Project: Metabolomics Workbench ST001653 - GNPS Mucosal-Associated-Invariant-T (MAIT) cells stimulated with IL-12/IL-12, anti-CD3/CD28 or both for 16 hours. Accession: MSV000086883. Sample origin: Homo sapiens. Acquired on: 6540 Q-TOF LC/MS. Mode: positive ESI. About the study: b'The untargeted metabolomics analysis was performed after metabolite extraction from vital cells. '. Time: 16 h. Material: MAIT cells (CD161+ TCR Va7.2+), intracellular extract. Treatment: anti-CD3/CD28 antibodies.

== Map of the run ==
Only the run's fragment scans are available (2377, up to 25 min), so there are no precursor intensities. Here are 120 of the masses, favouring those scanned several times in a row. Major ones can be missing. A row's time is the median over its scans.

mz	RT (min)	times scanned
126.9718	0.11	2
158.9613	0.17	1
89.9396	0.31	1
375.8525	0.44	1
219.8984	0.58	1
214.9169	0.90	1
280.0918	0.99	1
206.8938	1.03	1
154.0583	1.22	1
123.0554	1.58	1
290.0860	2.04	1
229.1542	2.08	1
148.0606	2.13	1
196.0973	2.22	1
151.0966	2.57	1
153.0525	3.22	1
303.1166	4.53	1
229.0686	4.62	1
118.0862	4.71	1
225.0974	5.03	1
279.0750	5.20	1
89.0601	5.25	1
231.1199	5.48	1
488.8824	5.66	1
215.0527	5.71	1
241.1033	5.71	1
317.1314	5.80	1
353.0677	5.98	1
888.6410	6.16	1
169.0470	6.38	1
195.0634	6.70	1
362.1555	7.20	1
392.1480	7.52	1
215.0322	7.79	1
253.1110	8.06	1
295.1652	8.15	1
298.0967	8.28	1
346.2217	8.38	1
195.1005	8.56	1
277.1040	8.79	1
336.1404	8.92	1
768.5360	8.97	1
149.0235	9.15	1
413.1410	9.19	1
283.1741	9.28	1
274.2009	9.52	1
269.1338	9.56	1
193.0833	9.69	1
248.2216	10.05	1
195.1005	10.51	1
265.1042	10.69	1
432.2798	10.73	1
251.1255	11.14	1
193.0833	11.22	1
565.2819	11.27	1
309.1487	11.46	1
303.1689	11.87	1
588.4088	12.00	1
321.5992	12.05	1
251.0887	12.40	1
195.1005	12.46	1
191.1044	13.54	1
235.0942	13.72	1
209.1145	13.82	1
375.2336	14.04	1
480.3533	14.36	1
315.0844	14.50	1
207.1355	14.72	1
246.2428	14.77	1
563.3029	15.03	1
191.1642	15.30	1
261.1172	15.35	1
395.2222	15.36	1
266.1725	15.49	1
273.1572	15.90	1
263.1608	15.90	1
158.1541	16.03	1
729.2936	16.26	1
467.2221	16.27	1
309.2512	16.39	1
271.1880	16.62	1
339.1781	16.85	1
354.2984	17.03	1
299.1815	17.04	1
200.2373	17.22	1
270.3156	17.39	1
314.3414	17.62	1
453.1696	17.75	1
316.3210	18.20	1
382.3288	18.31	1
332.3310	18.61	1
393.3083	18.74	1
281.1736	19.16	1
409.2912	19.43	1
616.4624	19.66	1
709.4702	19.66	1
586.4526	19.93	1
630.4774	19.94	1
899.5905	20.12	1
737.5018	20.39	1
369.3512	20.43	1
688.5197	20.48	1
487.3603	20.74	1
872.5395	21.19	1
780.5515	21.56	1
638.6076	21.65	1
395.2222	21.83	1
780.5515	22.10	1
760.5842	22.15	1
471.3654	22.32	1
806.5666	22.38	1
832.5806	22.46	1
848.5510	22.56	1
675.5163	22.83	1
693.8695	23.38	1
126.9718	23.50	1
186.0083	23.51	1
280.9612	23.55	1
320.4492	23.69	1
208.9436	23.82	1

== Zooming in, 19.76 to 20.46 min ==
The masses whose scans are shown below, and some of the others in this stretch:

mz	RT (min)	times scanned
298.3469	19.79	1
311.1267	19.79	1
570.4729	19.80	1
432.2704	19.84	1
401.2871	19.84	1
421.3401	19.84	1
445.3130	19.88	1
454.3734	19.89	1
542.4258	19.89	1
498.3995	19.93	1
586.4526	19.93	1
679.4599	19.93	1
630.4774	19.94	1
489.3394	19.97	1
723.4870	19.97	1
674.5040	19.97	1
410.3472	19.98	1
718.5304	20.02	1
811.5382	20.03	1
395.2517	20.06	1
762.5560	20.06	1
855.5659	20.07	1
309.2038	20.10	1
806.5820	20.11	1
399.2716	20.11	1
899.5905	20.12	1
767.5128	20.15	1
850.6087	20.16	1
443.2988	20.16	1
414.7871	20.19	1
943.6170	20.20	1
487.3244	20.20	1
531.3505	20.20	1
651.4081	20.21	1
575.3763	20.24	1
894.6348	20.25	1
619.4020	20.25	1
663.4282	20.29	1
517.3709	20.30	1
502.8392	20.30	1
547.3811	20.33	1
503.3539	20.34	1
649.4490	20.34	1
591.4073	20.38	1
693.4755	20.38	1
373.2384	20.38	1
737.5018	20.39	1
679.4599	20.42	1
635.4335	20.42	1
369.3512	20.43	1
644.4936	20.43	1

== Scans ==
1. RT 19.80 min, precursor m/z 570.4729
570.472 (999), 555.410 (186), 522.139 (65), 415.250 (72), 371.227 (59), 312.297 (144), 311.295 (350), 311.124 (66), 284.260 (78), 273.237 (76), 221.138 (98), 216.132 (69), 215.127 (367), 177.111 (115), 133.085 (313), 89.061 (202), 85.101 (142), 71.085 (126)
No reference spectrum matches. No confident formula. By mass alone: 89.061 C4H9O2+, 85.101 C6H13+, 71.085 C5H11+. Often a marker: 89.061 (polyethylene glycol unit); isomers are possible.

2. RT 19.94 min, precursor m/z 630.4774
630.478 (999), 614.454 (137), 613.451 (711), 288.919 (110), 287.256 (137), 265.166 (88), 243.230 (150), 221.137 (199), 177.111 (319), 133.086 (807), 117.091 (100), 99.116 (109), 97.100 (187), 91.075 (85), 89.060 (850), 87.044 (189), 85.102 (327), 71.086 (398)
C31H68NO11+; most likely C31H64O11 as [M+NH4]+. No structure assigned.
Chance of each structure for C31H64O11 [M+NH4]+: CCCCCCCCCCCOCCOCCOCCOCCOCCOCCOCCOCCOCCOCCO: 48%; not listed: 52%
Assigned peaks: 71.086: C5H11+; 85.102: C6H13+; 87.044: C4H7O2+; 89.060: C4H9O2+; 91.075: C4H11O2+; 99.116: C7H15+; 117.091: C6H13O2+; 133.086: C6H13O3+; 265.166: C15H23NO3+•; 287.256: C17H35O3+; 613.451: C31H65O11+; 630.478: C31H68NO11+ (precursor)

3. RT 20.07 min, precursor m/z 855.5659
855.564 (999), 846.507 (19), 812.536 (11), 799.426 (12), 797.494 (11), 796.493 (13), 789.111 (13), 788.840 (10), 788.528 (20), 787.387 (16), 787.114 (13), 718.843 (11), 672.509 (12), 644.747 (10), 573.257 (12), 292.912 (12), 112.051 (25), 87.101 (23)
Tentative composition C41H84NaO16+. This ion alone may not settle the call.

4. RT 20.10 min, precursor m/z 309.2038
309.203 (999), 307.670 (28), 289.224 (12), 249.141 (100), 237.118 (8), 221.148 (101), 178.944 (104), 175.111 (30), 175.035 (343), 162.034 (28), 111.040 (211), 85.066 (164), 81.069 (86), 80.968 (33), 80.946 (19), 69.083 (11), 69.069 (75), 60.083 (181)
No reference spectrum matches. No confident formula. By mass alone: 85.066 C5H9O+, 69.069 C5H9+.

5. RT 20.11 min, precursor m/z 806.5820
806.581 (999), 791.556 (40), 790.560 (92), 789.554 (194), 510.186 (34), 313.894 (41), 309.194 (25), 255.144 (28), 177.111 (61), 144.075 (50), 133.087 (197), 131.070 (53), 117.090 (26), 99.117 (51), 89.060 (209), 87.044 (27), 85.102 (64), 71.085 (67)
Tentative composition C39H84NO15+.
Chance of each structure for C39H80O15 [M+NH4]+: CCCCCCCCCCCOCCOCCOCCOCCOCCOCCOCCOCCOCCOCCOCCOCCOCCOCCO: 20%; not listed: 80%
Assigned peaks: 71.085: C5H11+; 87.044: C4H7O2+; 89.060: C4H9O2+; 99.117: C7H15+; 117.090: C6H13O2+; 131.070: C6H11O3+; 133.087: C6H13O3+; 255.144: C10H23O7+; 309.194: C17H27NO4+•; 789.554: C39H81O15+; 806.581: C39H84NO15+ (precursor)

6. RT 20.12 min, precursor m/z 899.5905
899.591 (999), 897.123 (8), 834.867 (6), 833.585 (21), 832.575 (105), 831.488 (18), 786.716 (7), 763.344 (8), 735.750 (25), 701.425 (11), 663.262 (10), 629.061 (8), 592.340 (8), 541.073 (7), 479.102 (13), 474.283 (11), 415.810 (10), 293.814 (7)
Tentative composition C43H88NaO17+. This ion alone may not settle the call.
Assigned peaks: 474.283: C24H42O9+•; 833.585: C41H85O16+; 899.591: C43H88NaO17+ (precursor)

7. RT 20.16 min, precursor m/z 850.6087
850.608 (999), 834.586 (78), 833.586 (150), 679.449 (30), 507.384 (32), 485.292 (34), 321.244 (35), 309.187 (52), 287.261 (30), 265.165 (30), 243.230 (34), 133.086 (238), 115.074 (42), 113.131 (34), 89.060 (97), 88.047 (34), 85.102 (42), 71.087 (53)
Tentative composition C41H88NO16+.
Chance of each structure for C41H84O16 [M+NH4]+: CCCCCCCCCCCOCCOCCOCCOCCOCCOCCOCCOCCOCCOCCOCCOCCOCCOCCOCCO: 20%; not listed: 80%
Assigned peaks: 85.102: C6H13+; 89.060: C4H9O2+; 133.086: C6H13O3+; 265.165: C12H25O6+; 287.261: C20H33N+•; 321.244: C23H31N+•; 833.586: C41H85O16+; 850.608: C41H88NO16+ (precursor)

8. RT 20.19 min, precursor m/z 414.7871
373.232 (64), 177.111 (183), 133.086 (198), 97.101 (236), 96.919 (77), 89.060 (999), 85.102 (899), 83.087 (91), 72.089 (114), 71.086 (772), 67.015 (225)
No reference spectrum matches. No confident formula. By mass alone: 133.086 C6H13O3+, 97.101 C7H13+, 89.060 C4H9O2+, 85.102 C6H13+, 71.086 C5H11+. Often a marker: 133.086 (polyethylene glycol unit), 89.060 (polyethylene glycol unit); isomers are possible.

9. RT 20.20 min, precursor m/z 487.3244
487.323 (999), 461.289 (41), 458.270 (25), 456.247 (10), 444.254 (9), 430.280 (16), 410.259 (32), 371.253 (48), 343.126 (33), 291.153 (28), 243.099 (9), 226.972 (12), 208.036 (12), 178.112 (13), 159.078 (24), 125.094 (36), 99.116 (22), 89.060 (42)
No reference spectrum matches. No confident formula. By mass alone: 99.116 C7H15+, 89.060 C4H9O2+. Often a marker: 89.060 (polyethylene glycol unit); isomers are possible.

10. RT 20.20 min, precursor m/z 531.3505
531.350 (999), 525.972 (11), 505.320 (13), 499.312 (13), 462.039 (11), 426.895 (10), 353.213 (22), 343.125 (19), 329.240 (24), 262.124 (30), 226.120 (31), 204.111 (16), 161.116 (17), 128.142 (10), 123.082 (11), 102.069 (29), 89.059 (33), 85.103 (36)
Tentative composition C26H52NaO9+. This ion alone may not settle the call.

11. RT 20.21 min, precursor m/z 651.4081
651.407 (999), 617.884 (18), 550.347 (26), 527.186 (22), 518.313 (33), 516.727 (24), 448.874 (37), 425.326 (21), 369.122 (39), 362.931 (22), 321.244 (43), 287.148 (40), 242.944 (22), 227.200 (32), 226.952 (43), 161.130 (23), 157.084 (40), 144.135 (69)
Tentative composition C31H64KO11+. This ion alone may not settle the call.

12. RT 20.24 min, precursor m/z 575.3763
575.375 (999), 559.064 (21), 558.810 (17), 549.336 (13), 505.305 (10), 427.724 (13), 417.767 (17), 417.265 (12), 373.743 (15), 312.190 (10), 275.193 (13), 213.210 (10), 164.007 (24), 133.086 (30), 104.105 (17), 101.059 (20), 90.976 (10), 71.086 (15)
Tentative composition C28H56NaO10+. This ion alone may not settle the call.

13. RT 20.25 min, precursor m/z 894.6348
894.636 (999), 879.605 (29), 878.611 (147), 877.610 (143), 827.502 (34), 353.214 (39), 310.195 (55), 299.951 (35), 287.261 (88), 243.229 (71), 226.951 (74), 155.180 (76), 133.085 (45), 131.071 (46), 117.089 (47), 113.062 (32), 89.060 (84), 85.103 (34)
The ion is C43H92NO17+. A better scan would help confirm this.

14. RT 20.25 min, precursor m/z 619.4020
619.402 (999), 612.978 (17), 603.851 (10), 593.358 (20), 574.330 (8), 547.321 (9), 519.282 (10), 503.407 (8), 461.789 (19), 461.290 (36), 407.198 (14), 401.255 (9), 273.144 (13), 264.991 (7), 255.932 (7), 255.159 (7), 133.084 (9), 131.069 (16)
Tentative composition C30H60NaO11+. This ion alone may not settle the call.

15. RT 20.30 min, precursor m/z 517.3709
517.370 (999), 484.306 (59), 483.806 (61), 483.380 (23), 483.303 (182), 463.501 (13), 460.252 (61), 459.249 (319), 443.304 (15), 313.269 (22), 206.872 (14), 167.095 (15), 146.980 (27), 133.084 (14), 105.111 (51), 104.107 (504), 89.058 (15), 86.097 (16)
Tentative composition C26H54NaO8+. This ion alone may not settle the call. Much of the strong signal is not assigned to this ion.

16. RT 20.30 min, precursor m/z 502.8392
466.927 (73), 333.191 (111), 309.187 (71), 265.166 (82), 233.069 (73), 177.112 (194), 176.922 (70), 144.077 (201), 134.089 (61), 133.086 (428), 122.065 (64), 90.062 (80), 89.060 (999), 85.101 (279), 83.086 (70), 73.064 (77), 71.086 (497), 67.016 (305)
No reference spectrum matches. No confident formula. By mass alone: 133.086 C6H13O3+, 89.060 C4H9O2+, 85.101 C6H13+, 83.086 C6H11+, 71.086 C5H11+. Often a marker: 133.086 (polyethylene glycol unit), 89.060 (polyethylene glycol unit); isomers are possible.

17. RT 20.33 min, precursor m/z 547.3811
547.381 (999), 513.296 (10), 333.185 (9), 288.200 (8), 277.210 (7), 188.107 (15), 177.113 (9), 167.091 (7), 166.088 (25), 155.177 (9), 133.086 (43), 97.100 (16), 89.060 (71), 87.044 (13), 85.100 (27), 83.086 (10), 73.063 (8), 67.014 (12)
C27H56NaO9+; most likely C27H56O9 as [M+Na]+. No structure assigned. Likely class: Organooxygen compounds. This ion alone may not settle the call.
Assigned peaks: 83.086: C6H11+; 85.100: C6H13+; 87.044: C4H7O2+; 89.060: C4H9O2+; 133.086: C6H13O3+; 177.113: C8H17O4+; 547.381: C27H56NaO9+ (precursor)

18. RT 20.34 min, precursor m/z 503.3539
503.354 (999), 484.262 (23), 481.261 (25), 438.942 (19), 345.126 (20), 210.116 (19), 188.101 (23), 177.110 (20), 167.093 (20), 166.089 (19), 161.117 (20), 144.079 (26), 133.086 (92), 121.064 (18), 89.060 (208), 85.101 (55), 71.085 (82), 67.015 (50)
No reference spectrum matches. No confident formula. By mass alone: 161.117 C8H17O3+, 133.086 C6H13O3+, 89.060 C4H9O2+, 85.101 C6H13+, 71.085 C5H11+. Often a marker: 133.086 (polyethylene glycol unit), 89.060 (polyethylene glycol unit); isomers are possible.

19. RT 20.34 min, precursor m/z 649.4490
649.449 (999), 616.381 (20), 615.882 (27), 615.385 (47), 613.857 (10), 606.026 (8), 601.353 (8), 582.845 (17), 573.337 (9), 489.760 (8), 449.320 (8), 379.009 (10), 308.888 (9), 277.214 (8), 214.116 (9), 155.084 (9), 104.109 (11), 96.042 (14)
Tentative composition C32H66NaO11+. This ion alone may not settle the call.

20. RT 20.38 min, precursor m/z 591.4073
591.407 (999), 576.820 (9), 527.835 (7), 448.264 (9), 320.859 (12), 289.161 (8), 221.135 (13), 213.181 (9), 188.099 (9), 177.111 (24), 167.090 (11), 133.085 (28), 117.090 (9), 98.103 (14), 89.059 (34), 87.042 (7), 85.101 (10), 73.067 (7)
Tentative composition C29H60NaO10+. A better scan would help confirm this.
Chance of each structure for C29H60O10 [M+Na]+: CCCCCCCCCCCOCCOCCOCCOCCOCCOCCOCCOCCOCCO: 24%; not listed: 76%
Assigned peaks: 85.101: C6H13+; 89.059: C4H9O2+; 117.090: C6H13O2+; 133.085: C6H13O3+; 167.090: C6H15O5+; 177.111: C8H17O4+; 289.161: C12H26NaO6+; 591.407: C29H60NaO10+ (precursor)

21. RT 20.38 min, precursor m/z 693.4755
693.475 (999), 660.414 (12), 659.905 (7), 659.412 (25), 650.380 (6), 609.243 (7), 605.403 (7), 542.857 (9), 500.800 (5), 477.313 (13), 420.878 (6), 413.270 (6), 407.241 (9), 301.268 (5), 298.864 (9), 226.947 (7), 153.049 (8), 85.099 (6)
Tentative composition C34H70NaO12+. This ion alone may not settle the call.

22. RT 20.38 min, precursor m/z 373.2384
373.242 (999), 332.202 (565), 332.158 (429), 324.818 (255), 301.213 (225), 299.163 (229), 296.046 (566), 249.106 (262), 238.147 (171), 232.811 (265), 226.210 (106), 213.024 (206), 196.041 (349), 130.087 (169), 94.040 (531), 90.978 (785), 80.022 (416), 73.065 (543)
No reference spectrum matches. No confident formula. By mass alone: 130.087 C6H12NO2+, 94.040 C4H4N3+, 73.065 C4H9O+.

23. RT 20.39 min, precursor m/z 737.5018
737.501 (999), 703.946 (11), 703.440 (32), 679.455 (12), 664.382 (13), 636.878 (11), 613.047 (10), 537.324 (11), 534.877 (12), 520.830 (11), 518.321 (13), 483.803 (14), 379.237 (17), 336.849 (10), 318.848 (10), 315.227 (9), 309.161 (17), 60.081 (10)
Tentative composition C36H74NaO13+. This ion alone may not settle the call.

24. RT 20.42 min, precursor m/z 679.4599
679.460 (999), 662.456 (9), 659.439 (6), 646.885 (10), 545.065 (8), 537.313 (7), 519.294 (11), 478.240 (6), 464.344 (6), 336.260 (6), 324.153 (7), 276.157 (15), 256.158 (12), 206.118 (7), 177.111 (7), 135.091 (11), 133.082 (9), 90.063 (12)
Tentative composition C33H68NaO12+. This ion alone may not settle the call.

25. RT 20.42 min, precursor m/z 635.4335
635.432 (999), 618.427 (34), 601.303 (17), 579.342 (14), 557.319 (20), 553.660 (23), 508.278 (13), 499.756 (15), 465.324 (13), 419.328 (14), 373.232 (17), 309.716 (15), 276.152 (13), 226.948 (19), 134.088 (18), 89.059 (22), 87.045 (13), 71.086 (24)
The ion is C31H64NaO11+. This ion alone may not settle the call.

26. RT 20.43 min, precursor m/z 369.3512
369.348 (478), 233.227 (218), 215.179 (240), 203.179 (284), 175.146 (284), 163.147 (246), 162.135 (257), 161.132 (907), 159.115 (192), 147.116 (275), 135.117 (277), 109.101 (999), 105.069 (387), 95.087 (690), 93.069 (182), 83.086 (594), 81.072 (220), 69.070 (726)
The ion is C27H45+.
Assigned peaks: 69.070: C5H9+; 83.086: C6H11+; 105.069: C8H9+; 109.101: C8H13+; 135.117: C10H15+; 147.116: C11H15+; 161.132: C12H17+; 163.147: C12H19+; 203.179: C15H23+; 215.179: C16H23+; 233.227: C17H29+; 369.348: C27H45+ (precursor)

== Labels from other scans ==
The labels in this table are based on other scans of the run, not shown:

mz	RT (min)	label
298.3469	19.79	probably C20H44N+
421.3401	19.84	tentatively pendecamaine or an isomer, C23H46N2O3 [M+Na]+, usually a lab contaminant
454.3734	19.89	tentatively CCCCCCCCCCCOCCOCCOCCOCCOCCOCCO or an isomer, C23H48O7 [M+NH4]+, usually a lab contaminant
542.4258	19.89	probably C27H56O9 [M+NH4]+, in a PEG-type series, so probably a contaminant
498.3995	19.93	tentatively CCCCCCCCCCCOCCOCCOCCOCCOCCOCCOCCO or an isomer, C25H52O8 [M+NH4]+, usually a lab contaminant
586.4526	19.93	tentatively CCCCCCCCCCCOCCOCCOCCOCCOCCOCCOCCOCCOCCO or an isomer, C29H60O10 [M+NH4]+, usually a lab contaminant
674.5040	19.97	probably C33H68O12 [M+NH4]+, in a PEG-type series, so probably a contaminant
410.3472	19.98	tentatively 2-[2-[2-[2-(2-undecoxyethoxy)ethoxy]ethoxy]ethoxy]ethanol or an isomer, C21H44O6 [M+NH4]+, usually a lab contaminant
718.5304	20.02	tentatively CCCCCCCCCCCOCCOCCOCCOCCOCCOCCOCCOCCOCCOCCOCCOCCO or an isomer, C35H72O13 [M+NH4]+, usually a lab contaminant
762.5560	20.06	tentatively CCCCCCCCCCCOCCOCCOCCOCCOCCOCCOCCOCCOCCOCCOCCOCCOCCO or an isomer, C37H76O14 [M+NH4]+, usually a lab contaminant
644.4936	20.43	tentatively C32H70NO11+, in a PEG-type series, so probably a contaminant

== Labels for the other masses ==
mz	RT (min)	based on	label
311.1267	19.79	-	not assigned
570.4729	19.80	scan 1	not assigned
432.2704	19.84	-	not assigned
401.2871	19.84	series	likely a PEG-type polymer or detergent, in a series with steps of C2H4O
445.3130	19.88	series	likely a PEG-type polymer or detergent, in a series with steps of C2H4O
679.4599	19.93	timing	probably [M+Na]+ of the molecule that gives 674.5040 (C33H68O12), in a PEG-type series, so probably a contaminant
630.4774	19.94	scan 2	probably C31H64O11 [M+NH4]+, in a PEG-type series, so probably a contaminant
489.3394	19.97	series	likely a PEG-type polymer or detergent, in a series with steps of C2H4O
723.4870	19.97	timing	probably [M+Na]+ of the molecule that gives 718.5304 (C35H72O13), usually a lab contaminant
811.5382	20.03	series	likely a PEG-type polymer or detergent, in a series with steps of C2H4O
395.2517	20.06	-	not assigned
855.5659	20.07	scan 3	tentatively C41H84NaO16+, in a PEG-type series, so probably a contaminant
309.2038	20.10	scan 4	not assigned
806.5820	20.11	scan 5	tentatively C39H84NO15+, in a PEG-type series, so probably a contaminant
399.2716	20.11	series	likely a PEG-type polymer or detergent, in a series with steps of C2H4O
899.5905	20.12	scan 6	tentatively C43H88NaO17+, in a PEG-type series, so probably a contaminant
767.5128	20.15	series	likely a PEG-type polymer or detergent, in a series with steps of C2H4O
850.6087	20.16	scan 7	tentatively C41H88NO16+, in a PEG-type series, so probably a contaminant
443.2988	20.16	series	likely a PEG-type polymer or detergent, in a series with steps of C2H4O
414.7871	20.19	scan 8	not assigned
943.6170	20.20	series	likely a PEG-type polymer or detergent, in a series with steps of C2H4O
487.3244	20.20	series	likely a PEG-type polymer or detergent, in a series with steps of C2H4O
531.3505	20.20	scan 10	tentatively C26H52NaO9+, in a PEG-type series, so probably a contaminant
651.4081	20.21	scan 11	tentatively C31H64KO11+
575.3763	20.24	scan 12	tentatively C28H56NaO10+, in a PEG-type series, so probably a contaminant
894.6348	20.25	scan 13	probably C43H92NO17+, in a PEG-type series, so probably a contaminant
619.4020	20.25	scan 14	tentatively C30H60NaO11+, in a PEG-type series, so probably a contaminant
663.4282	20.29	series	likely a PEG-type polymer or detergent, in a series with steps of C2H4O
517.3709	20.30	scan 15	tentatively C26H54NaO8+ (the spectrum may be mixed)
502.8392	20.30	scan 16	not assigned
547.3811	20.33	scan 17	probably C27H56O9 [M+Na]+, in a PEG-type series, so probably a contaminant
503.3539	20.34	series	likely a PEG-type polymer or detergent, in a series with steps of C2H4O
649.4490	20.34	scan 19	tentatively C32H66NaO11+
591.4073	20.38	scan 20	tentatively C29H60NaO10+, in a PEG-type series, so probably a contaminant
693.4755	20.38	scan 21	tentatively C34H70NaO12+
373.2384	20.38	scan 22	not assigned
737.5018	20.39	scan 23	tentatively C36H74NaO13+
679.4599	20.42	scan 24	tentatively C33H68NaO12+, in a PEG-type series, so probably a contaminant
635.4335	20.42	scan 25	probably C31H64NaO11+, in a PEG-type series, so probably a contaminant
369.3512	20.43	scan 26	C27H45+

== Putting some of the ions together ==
- At 19.97 min, 2 masses probably come from one molecule, C33H68O12, in a PEG-type series, so probably a contaminant: 674.5040 [M+NH4]+ and 679.4599 [M+Na]+.
- At 20.02 min, 2 masses probably come from one molecule, tentatively CCCCCCCCCCCOCCOCCOCCOCCOCCOCCOCCOCCOCCOCCOCCOCCO or an isomer (C35H72O13), usually a lab contaminant: 718.5304 [M+NH4]+ and 723.4870 [M+Na]+.